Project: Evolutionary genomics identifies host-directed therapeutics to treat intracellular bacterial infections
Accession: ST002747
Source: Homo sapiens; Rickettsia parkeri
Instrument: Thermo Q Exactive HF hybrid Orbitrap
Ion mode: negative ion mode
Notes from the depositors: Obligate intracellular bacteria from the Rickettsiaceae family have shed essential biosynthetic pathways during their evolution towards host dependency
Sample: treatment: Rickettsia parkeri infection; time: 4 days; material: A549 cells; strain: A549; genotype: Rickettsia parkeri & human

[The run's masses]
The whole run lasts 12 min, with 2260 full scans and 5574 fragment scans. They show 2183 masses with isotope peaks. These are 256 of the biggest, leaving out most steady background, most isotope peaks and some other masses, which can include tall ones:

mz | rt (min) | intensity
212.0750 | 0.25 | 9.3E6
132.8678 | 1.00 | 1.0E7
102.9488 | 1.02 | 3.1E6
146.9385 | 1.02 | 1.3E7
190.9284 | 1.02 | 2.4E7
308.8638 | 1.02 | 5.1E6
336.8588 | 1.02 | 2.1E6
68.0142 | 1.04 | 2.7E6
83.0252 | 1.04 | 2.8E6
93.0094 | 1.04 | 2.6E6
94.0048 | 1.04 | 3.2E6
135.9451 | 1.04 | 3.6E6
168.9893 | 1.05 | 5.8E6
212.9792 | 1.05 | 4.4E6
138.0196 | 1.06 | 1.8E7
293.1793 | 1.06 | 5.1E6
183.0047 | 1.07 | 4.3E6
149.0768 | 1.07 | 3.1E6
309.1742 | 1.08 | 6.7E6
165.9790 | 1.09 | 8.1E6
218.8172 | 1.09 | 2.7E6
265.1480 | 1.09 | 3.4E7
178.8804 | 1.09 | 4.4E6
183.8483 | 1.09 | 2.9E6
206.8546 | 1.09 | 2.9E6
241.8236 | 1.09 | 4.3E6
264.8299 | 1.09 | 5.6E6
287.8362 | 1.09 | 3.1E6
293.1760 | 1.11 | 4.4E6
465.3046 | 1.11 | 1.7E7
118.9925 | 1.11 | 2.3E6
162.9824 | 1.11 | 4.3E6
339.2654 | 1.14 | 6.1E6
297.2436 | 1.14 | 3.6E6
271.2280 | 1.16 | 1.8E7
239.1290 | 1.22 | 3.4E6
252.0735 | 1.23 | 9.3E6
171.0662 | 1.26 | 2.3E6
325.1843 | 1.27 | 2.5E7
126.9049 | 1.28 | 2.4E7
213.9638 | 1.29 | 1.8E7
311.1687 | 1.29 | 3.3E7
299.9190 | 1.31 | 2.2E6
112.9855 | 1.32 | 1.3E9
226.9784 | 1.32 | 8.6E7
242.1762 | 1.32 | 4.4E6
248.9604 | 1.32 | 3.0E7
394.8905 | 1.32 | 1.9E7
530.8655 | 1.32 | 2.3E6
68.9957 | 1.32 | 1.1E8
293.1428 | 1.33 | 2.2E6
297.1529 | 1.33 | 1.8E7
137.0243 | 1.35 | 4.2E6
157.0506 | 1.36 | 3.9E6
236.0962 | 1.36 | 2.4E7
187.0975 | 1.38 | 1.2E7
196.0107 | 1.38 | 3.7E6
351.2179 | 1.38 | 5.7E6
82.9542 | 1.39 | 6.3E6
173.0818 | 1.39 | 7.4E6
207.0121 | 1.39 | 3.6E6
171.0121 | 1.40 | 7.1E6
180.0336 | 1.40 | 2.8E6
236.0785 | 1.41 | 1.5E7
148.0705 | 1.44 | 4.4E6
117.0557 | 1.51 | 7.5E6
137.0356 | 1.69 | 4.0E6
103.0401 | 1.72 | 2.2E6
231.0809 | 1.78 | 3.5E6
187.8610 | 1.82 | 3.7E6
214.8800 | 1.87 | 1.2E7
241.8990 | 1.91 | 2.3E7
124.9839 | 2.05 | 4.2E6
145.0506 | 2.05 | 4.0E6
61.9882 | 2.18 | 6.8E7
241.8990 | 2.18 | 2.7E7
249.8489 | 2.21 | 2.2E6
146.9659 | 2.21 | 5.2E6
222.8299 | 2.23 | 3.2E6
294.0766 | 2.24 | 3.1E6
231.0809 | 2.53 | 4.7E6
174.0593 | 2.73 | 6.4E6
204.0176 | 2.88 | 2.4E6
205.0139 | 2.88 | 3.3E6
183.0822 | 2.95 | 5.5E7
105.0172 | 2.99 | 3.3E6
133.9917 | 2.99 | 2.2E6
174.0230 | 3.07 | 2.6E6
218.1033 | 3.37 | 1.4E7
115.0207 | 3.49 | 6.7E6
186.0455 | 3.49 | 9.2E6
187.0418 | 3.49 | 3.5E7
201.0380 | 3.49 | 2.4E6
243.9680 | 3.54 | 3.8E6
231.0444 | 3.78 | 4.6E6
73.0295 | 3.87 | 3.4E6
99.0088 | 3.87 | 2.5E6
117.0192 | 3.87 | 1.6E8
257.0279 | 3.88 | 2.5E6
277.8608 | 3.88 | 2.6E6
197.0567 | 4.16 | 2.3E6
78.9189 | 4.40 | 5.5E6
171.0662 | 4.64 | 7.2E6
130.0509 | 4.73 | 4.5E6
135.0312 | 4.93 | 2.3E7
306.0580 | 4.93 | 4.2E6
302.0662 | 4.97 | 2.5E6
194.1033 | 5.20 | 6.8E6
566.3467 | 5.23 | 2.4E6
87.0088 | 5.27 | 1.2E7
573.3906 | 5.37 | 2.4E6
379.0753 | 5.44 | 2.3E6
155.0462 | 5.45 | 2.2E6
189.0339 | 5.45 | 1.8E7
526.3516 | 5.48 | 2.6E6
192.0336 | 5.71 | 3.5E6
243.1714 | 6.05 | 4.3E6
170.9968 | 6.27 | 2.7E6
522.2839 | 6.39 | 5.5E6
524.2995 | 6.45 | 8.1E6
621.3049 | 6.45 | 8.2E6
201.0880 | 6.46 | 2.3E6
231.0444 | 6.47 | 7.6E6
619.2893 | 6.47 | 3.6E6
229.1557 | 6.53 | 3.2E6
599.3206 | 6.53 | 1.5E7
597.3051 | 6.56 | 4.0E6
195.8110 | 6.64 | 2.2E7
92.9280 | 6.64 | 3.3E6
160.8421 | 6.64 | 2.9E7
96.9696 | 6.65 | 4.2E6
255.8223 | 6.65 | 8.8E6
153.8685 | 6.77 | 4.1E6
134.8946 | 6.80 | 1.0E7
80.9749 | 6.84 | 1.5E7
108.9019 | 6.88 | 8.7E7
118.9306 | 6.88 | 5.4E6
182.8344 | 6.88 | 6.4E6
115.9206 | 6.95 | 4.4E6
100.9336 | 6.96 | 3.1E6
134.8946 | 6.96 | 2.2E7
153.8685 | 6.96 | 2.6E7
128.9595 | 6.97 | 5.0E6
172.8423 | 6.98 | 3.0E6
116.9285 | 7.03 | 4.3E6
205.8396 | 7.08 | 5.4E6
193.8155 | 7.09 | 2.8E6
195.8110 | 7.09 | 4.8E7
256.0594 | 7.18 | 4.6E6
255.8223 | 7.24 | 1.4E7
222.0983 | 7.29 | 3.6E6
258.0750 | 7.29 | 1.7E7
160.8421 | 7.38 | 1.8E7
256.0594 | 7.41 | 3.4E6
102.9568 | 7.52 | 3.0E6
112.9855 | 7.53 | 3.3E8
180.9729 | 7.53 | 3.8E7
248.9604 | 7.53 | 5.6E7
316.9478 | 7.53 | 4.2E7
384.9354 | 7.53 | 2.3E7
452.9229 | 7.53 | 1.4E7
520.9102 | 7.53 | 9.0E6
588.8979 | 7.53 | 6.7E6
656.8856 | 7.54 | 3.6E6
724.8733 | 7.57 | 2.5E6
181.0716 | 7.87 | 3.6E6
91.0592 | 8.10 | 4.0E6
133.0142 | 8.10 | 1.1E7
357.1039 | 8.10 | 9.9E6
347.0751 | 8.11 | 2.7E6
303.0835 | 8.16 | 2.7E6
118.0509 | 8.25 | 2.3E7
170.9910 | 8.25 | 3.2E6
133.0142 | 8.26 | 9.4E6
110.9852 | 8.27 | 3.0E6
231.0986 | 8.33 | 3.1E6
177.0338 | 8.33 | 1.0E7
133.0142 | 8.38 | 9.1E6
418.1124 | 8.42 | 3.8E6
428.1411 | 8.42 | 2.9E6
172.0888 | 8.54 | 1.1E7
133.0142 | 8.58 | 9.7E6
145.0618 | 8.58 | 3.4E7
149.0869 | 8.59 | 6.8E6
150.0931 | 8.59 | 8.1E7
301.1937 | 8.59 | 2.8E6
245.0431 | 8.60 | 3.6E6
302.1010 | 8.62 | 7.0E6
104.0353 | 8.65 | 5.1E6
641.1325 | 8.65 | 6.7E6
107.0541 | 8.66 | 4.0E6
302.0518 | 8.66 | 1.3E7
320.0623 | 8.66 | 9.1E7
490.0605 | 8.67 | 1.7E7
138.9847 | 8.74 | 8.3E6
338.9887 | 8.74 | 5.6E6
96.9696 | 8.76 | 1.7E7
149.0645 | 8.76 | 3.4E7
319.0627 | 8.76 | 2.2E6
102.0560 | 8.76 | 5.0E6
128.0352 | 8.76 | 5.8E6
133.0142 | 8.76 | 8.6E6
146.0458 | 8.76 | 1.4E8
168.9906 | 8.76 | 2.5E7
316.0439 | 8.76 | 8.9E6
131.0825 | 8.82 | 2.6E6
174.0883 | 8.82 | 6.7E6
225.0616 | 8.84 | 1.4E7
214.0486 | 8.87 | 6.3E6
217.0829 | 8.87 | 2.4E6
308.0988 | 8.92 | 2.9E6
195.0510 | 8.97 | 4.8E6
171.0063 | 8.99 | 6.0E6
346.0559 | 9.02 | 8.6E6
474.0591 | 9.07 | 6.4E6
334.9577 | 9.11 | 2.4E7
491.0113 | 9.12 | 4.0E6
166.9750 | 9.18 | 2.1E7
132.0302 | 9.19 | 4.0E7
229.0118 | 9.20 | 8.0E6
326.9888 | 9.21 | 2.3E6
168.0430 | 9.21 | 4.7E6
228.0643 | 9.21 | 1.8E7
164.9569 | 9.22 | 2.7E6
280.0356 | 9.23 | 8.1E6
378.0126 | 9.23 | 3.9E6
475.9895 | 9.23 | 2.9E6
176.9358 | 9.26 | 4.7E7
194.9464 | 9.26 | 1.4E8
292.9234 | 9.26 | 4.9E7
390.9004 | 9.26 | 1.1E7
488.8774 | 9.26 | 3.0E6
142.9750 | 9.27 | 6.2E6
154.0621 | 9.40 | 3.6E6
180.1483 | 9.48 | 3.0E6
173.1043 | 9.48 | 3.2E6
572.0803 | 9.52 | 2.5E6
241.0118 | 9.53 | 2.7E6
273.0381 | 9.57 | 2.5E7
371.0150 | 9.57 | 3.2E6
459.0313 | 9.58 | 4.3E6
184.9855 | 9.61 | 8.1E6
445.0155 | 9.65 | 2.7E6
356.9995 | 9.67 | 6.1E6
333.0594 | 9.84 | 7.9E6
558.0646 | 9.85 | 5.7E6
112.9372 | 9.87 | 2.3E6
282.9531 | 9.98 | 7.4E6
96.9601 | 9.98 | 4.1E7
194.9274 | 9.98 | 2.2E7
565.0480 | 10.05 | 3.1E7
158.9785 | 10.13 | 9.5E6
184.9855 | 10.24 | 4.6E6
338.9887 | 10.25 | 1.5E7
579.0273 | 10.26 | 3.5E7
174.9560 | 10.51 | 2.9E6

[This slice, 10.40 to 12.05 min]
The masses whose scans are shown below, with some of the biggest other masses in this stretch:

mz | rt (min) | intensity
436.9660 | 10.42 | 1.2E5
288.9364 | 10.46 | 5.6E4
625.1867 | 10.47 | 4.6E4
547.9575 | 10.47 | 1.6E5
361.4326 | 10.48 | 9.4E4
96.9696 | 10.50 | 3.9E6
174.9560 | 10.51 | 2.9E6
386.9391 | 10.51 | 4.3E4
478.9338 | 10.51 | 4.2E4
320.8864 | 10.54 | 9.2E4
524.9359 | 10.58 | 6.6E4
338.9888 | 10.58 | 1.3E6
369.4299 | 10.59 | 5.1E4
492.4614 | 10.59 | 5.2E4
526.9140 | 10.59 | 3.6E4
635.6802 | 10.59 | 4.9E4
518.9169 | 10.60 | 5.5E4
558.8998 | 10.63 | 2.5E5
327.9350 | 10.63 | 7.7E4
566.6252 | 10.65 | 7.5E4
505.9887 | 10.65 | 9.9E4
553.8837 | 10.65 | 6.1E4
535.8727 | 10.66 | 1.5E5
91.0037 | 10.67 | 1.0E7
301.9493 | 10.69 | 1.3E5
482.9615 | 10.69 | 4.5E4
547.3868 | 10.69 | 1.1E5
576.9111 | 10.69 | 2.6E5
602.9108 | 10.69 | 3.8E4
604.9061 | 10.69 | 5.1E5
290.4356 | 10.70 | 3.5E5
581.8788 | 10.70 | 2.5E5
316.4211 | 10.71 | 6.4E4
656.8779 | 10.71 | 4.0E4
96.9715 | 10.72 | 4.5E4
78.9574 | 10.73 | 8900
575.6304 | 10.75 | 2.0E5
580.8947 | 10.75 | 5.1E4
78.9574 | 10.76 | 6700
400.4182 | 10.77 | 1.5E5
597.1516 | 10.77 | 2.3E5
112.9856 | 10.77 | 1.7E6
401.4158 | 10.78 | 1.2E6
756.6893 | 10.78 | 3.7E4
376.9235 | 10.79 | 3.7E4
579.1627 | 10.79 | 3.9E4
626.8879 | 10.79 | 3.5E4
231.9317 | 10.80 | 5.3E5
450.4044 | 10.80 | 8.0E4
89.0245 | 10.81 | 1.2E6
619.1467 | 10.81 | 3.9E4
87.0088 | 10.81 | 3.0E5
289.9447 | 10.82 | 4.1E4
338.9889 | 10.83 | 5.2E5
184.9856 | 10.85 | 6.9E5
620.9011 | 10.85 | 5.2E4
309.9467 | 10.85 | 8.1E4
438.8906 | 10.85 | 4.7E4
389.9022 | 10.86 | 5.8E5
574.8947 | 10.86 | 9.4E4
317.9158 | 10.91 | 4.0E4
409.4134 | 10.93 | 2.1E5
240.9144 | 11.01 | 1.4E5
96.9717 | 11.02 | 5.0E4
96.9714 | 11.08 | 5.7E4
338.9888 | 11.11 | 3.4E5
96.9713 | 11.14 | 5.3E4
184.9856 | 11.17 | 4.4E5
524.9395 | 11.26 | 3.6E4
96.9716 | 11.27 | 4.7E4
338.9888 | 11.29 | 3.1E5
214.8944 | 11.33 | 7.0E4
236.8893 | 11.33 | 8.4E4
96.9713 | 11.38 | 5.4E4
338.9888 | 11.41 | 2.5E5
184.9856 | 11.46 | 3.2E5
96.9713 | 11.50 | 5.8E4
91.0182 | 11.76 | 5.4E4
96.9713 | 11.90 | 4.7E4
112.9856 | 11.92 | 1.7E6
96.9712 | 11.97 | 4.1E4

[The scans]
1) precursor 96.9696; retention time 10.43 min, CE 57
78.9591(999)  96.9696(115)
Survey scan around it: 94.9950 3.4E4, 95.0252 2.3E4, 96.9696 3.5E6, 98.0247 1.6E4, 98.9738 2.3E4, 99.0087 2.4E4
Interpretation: Ion formula H2O4P-; adduct and structure open. Possibly formed in the source.
Peak assignments: 78.9591 O3P- (H2O lost); 96.9696 precursor

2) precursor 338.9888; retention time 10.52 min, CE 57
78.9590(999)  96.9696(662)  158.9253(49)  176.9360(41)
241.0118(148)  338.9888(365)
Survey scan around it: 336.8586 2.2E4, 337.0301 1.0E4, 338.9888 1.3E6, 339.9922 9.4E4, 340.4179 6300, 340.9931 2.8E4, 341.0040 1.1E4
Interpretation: C6H13O12P2-; most likely C6H14O12P2 as [M-H]-. No structure assigned. Class: Organooxygen compounds.
Peak assignments: 78.9590 O3P-; 96.9696 H2O4P-; 241.0118 C6H10O8P- (H3PO4 lost); 338.9888 precursor

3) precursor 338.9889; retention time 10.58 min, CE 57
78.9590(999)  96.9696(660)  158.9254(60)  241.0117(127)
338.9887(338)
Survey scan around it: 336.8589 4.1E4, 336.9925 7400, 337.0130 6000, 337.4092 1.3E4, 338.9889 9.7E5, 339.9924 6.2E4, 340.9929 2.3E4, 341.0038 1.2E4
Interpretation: C6H13O12P2-; most likely C6H14O12P2 as [M-H]-. No structure assigned. Class: Organooxygen compounds.
Peak assignments: 78.9590 O3P-; 96.9696 H2O4P-; 241.0117 C6H10O8P- (H3PO4 lost); 338.9887 precursor

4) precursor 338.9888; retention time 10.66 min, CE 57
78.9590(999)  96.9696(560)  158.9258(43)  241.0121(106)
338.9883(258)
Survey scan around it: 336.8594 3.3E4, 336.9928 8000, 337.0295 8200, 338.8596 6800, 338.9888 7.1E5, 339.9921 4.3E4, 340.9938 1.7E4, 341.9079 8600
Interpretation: C6H13O12P2-; most likely C6H14O12P2 as [M-H]-. No structure assigned. Class: Organooxygen compounds.
Peak assignments: 78.9590 O3P-; 96.9696 H2O4P-; 241.0121 C6H10O8P- (H3PO4 lost); 338.9883 precursor

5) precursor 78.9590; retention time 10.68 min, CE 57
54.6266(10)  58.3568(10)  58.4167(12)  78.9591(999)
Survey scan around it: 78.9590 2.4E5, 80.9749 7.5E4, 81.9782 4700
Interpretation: Ion formula O3P-; adduct and structure open. Possibly formed in the source.

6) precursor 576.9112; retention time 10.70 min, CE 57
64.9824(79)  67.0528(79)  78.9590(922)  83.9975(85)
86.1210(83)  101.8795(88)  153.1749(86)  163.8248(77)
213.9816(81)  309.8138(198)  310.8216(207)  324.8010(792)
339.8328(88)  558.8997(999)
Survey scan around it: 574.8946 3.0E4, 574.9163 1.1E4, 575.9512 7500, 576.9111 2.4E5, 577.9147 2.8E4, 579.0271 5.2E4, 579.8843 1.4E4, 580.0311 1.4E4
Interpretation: Likely inorganic or metal-containing ion.

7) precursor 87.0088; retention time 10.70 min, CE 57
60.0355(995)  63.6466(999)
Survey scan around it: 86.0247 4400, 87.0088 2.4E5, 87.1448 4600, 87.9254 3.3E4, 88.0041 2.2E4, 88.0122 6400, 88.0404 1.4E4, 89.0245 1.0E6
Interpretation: Ion formula C3H3O3-; adduct and structure open. A better scan would help confirm this. Much of the strong signal is not assigned to this ion.

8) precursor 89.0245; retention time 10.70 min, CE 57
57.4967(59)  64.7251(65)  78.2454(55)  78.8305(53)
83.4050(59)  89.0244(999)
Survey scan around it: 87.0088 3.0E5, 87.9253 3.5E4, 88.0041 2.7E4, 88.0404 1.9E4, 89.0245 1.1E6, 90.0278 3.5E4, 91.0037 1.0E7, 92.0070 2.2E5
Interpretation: Best ion formula, uncertain: C3H5O3-. A better scan would help confirm this.

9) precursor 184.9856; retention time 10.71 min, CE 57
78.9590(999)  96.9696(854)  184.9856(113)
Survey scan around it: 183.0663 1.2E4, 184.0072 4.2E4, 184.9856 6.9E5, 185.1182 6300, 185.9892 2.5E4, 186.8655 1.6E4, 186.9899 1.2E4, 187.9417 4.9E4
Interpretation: C3H6O7P-; most likely C3H7O7P as [M-H]-. No structure assigned.
Peak assignments: 78.9590 O3P-; 96.9696 H2O4P- (C3H4O3 lost); 184.9856 precursor
Structure candidates for C3H7O7P [M-H]-, most likely first: 2-phosphoglyceric acid, O=C(O)C(CO)OP(=O)(O)O (0.18); 3-phosphoglyceric acid, O=C(O)C(O)COP(=O)(O)O (0.18); phosphono 2,3-dihydroxypropanoate, O=C(OP(=O)(O)O)C(O)CO (0.10); none of these (0.54)

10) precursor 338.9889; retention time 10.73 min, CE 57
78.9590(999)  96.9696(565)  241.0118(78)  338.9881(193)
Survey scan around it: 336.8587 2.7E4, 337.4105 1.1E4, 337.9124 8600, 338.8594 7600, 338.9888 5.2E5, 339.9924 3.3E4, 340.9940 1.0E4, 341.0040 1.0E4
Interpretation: C6H13O12P2-; most likely C6H14O12P2 as [M-H]-. No structure assigned. Class: Organooxygen compounds.
Peak assignments: 78.9590 O3P-; 96.9696 H2O4P-; 241.0118 C6H10O8P- (H3PO4 lost); 338.9881 precursor

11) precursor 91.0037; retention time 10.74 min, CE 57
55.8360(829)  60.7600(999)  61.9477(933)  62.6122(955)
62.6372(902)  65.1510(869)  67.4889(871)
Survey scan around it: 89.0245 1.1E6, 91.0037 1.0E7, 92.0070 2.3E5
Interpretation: Best ion formula, uncertain: C2H3O4-. A better scan would help confirm this. Much of the strong signal is not assigned to this ion.

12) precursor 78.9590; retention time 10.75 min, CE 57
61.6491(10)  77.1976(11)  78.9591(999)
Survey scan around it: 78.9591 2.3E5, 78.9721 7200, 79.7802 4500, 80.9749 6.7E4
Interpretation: Ion formula O3P-; adduct and structure open. Possibly formed in the source.

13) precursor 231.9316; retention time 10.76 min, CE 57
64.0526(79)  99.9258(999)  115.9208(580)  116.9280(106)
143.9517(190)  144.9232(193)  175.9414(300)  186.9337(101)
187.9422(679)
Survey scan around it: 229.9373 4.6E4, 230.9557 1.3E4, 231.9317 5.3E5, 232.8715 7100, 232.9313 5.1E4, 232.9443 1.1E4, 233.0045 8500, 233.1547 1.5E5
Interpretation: Likely inorganic or metal-containing ion.

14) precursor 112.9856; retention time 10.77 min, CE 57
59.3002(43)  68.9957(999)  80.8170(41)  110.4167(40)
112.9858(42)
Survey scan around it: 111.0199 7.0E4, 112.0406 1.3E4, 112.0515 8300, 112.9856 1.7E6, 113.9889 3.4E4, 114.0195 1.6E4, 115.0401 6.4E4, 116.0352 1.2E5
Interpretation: [M-H]- of C2HF3O2; best candidate, uncertain: Trifluoroacetic acid, O=C(O)C(F)(F)F. Class: Carboxylic acids and derivatives. A better scan would help confirm this.
Peak assignments: 68.9957 CF3- (CO2 lost); 112.9858 precursor
Structure candidates for C2HF3O2 [M-H]-, most likely first: Trifluoroacetic acid, O=C(O)C(F)(F)F (0.51); 2,2-difluoro-2-hydroxyacetyl fluoride, O=C(F)C(O)(F)F (0.08); 3,3,4-trifluorodioxetane, FC1OOC1(F)F (0.04); none of these (0.37)

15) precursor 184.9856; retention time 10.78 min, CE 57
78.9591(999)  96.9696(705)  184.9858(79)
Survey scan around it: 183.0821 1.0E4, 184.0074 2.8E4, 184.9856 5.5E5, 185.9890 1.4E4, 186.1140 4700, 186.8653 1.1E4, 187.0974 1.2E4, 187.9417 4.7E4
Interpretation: [M-H]- of C3H7O7P; best candidate, uncertain: 3-phosphoglyceric acid, O=C(O)C(O)COP(=O)(O)O.
Peak assignments: 78.9591 O3P-; 96.9696 H2O4P- (C3H4O3 lost); 184.9858 precursor
Structure candidates for C3H7O7P [M-H]-, most likely first: 3-phosphoglyceric acid, O=C(O)C(O)COP(=O)(O)O (0.59); 2-phosphoglyceric acid, O=C(O)C(CO)OP(=O)(O)O (0.22); phosphono 2,3-dihydroxypropanoate, O=C(OP(=O)(O)O)C(O)CO (0.03); none of these (0.16)

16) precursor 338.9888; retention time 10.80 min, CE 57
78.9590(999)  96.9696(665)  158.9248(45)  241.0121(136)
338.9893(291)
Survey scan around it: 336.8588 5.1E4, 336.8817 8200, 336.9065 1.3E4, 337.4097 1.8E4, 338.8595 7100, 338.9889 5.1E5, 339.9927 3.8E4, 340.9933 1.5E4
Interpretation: C6H13O12P2-; most likely C6H14O12P2 as [M-H]-. No structure assigned. Class: Organooxygen compounds.
Peak assignments: 78.9590 O3P-; 96.9696 H2O4P-; 241.0121 C6H10O8P- (H3PO4 lost); 338.9893 precursor

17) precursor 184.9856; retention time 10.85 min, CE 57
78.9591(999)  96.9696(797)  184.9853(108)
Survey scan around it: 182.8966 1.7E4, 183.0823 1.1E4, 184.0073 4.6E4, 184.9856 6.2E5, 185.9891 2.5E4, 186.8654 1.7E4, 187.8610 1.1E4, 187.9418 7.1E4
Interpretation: C3H6O7P-; most likely C3H7O7P as [M-H]-. No structure assigned.
Peak assignments: 78.9591 O3P-; 96.9696 H2O4P- (C3H4O3 lost); 184.9853 precursor
Structure candidates for C3H7O7P [M-H]-, most likely first: 3-phosphoglyceric acid, O=C(O)C(O)COP(=O)(O)O (0.14); 2-phosphoglyceric acid, O=C(O)C(CO)OP(=O)(O)O (0.10); phosphono 2,3-dihydroxypropanoate, O=C(OP(=O)(O)O)C(O)CO (0.03); none of these (0.73)

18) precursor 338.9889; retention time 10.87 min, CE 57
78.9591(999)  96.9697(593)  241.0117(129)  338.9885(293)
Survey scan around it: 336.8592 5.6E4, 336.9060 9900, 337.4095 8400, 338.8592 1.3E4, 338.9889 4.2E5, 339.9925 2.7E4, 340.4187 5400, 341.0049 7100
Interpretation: C6H13O12P2-; most likely C6H14O12P2 as [M-H]-. No structure assigned. Class: Organooxygen compounds.
Peak assignments: 78.9591 O3P-; 96.9697 H2O4P-; 241.0117 C6H10O8P- (H3PO4 lost); 338.9885 precursor

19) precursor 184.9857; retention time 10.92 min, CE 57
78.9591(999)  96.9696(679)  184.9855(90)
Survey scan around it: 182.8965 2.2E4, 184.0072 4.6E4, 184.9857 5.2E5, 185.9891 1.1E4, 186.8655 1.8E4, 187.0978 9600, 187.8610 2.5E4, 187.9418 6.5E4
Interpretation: C3H6O7P-; most likely C3H7O7P as [M-H]-. No structure assigned.
Peak assignments: 78.9591 O3P-; 96.9696 H2O4P- (C3H4O3 lost); 184.9855 precursor
Structure candidates for C3H7O7P [M-H]-, most likely first: 3-phosphoglyceric acid, O=C(O)C(O)COP(=O)(O)O (0.38); 2-phosphoglyceric acid, O=C(O)C(CO)OP(=O)(O)O (0.22); phosphono 2,3-dihydroxypropanoate, O=C(OP(=O)(O)O)C(O)CO (0.06); none of these (0.34)

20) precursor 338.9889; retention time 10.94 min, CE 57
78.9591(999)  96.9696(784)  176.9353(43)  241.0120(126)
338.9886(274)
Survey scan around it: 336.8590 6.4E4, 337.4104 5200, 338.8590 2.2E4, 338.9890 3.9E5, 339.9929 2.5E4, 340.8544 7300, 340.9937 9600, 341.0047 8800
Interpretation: C6H13O12P2-; most likely C6H14O12P2 as [M-H]-. No structure assigned. Class: Organooxygen compounds.
Peak assignments: 78.9591 O3P-; 96.9696 H2O4P-; 241.0120 C6H10O8P- (H3PO4 lost); 338.9886 precursor

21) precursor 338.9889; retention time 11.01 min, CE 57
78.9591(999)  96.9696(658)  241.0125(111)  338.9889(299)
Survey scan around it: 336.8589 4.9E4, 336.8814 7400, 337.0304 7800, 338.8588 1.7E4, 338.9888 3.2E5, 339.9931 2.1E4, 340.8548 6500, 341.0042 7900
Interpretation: C6H13O12P2-; most likely C6H14O12P2 as [M-H]-. No structure assigned. Class: Organooxygen compounds.
Peak assignments: 78.9591 O3P-; 96.9696 H2O4P-; 241.0125 C6H10O8P- (H3PO4 lost); 338.9889 precursor

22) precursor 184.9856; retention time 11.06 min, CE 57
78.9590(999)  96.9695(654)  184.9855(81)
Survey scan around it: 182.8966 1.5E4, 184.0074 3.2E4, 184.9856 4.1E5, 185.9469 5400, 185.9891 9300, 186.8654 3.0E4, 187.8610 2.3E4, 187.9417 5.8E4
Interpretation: C3H6O7P-; most likely C3H7O7P as [M-H]-. No structure assigned.
Peak assignments: 78.9590 O3P-; 96.9695 H2O4P- (C3H4O3 lost); 184.9855 precursor

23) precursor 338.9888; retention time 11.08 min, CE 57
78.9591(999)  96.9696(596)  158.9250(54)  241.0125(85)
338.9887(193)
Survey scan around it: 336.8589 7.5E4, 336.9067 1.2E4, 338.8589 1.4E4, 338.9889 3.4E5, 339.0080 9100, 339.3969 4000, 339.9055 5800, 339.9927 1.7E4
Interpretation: C6H13O12P2-; most likely C6H14O12P2 as [M-H]-. No structure assigned. Class: Organooxygen compounds.
Peak assignments: 78.9591 O3P-; 96.9696 H2O4P-; 241.0125 C6H10O8P- (H3PO4 lost); 338.9887 precursor

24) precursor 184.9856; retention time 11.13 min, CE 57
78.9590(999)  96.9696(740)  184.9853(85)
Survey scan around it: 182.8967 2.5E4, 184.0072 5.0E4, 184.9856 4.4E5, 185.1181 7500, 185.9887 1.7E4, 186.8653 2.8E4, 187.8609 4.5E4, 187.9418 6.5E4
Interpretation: C3H6O7P-; most likely C3H7O7P as [M-H]-. No structure assigned.
Peak assignments: 78.9590 O3P-; 96.9696 H2O4P- (C3H4O3 lost); 184.9853 precursor
Structure candidates for C3H7O7P [M-H]-, most likely first: 3-phosphoglyceric acid, O=C(O)C(O)COP(=O)(O)O (0.21); 2-phosphoglyceric acid, O=C(O)C(CO)OP(=O)(O)O (0.13); none of these (0.66)

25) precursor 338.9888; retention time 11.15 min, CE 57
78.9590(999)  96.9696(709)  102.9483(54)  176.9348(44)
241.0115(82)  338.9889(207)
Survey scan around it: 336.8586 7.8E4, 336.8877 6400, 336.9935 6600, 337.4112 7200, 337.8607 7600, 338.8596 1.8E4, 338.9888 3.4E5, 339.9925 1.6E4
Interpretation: C6H13O12P2-; most likely C6H14O12P2 as [M-H]-. No structure assigned. Class: Organooxygen compounds.
Peak assignments: 78.9590 O3P-; 96.9696 H2O4P-; 241.0115 C6H10O8P- (H3PO4 lost); 338.9889 precursor

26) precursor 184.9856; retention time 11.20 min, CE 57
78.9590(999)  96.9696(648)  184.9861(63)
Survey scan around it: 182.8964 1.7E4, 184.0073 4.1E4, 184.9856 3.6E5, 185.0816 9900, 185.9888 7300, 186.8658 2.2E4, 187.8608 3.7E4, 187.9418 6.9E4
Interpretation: C3H6O7P-; most likely C3H7O7P as [M-H]-. No structure assigned.
Peak assignments: 78.9590 O3P-; 96.9696 H2O4P- (C3H4O3 lost); 184.9861 precursor

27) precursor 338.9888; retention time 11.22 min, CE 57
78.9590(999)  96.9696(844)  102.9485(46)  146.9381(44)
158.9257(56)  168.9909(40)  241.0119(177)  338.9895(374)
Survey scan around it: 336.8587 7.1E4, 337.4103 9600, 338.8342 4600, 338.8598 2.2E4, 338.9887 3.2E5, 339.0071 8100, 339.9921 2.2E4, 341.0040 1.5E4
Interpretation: C6H13O12P2-; most likely C6H14O12P2 as [M-H]-. No structure assigned. Class: Organooxygen compounds.
Peak assignments: 78.9590 O3P-; 96.9696 H2O4P-; 168.9909 C3H6O6P-; 241.0119 C6H10O8P- (H3PO4 lost); 338.9895 precursor

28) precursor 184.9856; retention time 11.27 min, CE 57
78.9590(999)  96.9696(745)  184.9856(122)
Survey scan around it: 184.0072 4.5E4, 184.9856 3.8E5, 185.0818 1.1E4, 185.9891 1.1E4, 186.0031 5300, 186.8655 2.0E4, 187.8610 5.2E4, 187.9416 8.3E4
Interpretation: C3H6O7P-; most likely C3H7O7P as [M-H]-. No structure assigned.
Peak assignments: 78.9590 O3P-; 96.9696 H2O4P- (C3H4O3 lost); 184.9856 precursor
Structure candidates for C3H7O7P [M-H]-, most likely first: 3-phosphoglyceric acid, O=C(O)C(O)COP(=O)(O)O (0.38); 2-phosphoglyceric acid, O=C(O)C(CO)OP(=O)(O)O (0.20); phosphono 2,3-dihydroxypropanoate, O=C(OP(=O)(O)O)C(O)CO (0.06); none of these (0.36)

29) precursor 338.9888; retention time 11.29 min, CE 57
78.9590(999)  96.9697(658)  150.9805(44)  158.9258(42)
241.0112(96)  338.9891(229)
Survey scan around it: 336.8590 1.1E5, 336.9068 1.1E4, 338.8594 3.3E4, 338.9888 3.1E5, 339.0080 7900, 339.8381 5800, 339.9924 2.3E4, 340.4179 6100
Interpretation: C6H13O12P2-; most likely C6H14O12P2 as [M-H]-. No structure assigned. Class: Organooxygen compounds.
Peak assignments: 78.9590 O3P-; 96.9697 H2O4P-; 150.9805 C3H4O5P-; 241.0112 C6H10O8P- (H3PO4 lost); 338.9891 precursor

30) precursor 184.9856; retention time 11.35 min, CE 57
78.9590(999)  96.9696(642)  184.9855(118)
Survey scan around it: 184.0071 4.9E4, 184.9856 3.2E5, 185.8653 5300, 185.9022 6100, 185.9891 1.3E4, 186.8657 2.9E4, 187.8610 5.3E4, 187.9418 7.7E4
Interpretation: C3H6O7P-; most likely C3H7O7P as [M-H]-. No structure assigned.
Peak assignments: 78.9590 O3P-; 96.9696 H2O4P- (C3H4O3 lost); 184.9855 precursor

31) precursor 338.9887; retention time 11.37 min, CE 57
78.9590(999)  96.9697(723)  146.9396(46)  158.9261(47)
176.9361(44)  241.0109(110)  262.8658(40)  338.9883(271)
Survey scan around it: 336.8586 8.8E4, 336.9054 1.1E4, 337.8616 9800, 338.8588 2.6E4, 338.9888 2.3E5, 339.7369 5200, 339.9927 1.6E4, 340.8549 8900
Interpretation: C6H13O12P2-; most likely C6H14O12P2 as [M-H]-. No structure assigned. Class: Organooxygen compounds.
Peak assignments: 78.9590 O3P-; 96.9697 H2O4P-; 241.0109 C6H10O8P- (H3PO4 lost); 338.9883 precursor

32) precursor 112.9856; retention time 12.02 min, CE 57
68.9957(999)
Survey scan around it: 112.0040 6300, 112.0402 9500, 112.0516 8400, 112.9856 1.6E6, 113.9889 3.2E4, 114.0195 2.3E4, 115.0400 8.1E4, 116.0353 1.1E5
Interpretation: [M-H]- of C2HF3O2; best candidate, uncertain: Trifluoroacetic acid, O=C(O)C(F)(F)F. Class: Carboxylic acids and derivatives. A better scan would help confirm this.
Peak assignments: 68.9957 CF3- (CO2 lost)
Structure candidates for C2HF3O2 [M-H]-, most likely first: Trifluoroacetic acid, O=C(O)C(F)(F)F (0.54); 2,2-difluoro-2-hydroxyacetyl fluoride, O=C(F)C(O)(F)F (0.09); difluoromethyl carbonofluoridate, O=C(F)OC(F)F (0.04); none of these (0.33)

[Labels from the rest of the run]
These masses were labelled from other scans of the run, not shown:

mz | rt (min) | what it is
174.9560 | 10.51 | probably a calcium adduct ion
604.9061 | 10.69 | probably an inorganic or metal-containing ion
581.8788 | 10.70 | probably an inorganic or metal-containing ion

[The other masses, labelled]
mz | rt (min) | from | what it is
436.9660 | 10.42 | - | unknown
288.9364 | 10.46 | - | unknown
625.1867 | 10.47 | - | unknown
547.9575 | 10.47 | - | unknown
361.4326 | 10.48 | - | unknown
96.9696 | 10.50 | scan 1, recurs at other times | probably H2O4P- (perhaps background, or a peak's tail)
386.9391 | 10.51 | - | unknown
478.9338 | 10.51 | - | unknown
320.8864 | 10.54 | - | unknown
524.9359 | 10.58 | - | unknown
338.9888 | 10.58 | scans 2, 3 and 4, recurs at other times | probably C6H14O12P2 [M-H]- (perhaps background, or a peak's tail)
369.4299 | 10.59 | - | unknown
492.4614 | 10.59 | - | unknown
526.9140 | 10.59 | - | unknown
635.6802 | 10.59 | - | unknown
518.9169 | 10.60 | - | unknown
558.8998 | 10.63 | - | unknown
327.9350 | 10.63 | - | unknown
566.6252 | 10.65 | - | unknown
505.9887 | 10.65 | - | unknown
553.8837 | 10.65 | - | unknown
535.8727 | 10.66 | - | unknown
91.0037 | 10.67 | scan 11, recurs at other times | tentatively C2H3O4- (the spectrum may be mixed) (perhaps background, or a peak's tail)
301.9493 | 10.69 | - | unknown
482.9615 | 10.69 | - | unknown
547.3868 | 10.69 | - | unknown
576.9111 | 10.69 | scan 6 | probably an inorganic or metal-containing ion
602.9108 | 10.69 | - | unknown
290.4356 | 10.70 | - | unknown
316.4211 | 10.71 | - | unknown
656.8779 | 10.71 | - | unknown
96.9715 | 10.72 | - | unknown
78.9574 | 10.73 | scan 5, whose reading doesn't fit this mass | unknown
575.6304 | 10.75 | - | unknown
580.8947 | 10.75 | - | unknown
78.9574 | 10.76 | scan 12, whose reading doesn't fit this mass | unknown
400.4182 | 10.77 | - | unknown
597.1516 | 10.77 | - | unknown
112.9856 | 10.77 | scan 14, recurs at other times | tentatively Trifluoroacetic acid, C2HF3O2 [M-H]-, usually a lab contaminant (perhaps background, or a peak's tail)
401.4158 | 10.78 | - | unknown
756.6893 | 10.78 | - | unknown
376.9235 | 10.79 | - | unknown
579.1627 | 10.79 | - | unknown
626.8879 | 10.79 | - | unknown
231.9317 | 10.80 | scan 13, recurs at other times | probably an inorganic or metal-containing ion (perhaps background, or a peak's tail)
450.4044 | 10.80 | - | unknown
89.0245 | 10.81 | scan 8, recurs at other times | tentatively C3H5O3- (perhaps background, or a peak's tail)
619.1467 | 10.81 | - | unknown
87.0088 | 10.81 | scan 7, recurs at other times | probably C3H3O3- (the spectrum may be mixed) (perhaps background, or a peak's tail)
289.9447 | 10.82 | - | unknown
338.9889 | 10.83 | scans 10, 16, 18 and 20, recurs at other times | probably C6H14O12P2 [M-H]- (perhaps background, or a peak's tail)
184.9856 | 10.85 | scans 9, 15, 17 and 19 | tentatively 3-phosphoglyceric acid, C3H7O7P [M-H]-
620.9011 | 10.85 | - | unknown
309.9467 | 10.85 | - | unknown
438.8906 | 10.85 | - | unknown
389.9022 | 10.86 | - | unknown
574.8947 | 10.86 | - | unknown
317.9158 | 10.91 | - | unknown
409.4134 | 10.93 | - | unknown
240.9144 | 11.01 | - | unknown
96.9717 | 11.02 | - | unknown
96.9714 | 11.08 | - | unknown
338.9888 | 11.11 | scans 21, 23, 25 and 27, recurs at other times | probably C6H14O12P2 [M-H]- (perhaps background, or a peak's tail)
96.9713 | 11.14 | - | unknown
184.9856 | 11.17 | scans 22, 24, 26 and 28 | probably C3H7O7P [M-H]-
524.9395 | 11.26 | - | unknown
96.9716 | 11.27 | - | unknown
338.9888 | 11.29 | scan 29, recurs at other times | probably C6H14O12P2 [M-H]- (perhaps background, or a peak's tail)
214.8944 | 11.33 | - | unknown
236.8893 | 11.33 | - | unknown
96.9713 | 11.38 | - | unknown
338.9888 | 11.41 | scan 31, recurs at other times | probably C6H14O12P2 [M-H]- (perhaps background, or a peak's tail)
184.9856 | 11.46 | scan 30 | probably C3H7O7P [M-H]-
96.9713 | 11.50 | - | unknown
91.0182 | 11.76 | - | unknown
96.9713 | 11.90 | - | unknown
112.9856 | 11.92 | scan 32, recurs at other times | tentatively Trifluoroacetic acid, C2HF3O2 [M-H]-, usually a lab contaminant (perhaps background, or a peak's tail)
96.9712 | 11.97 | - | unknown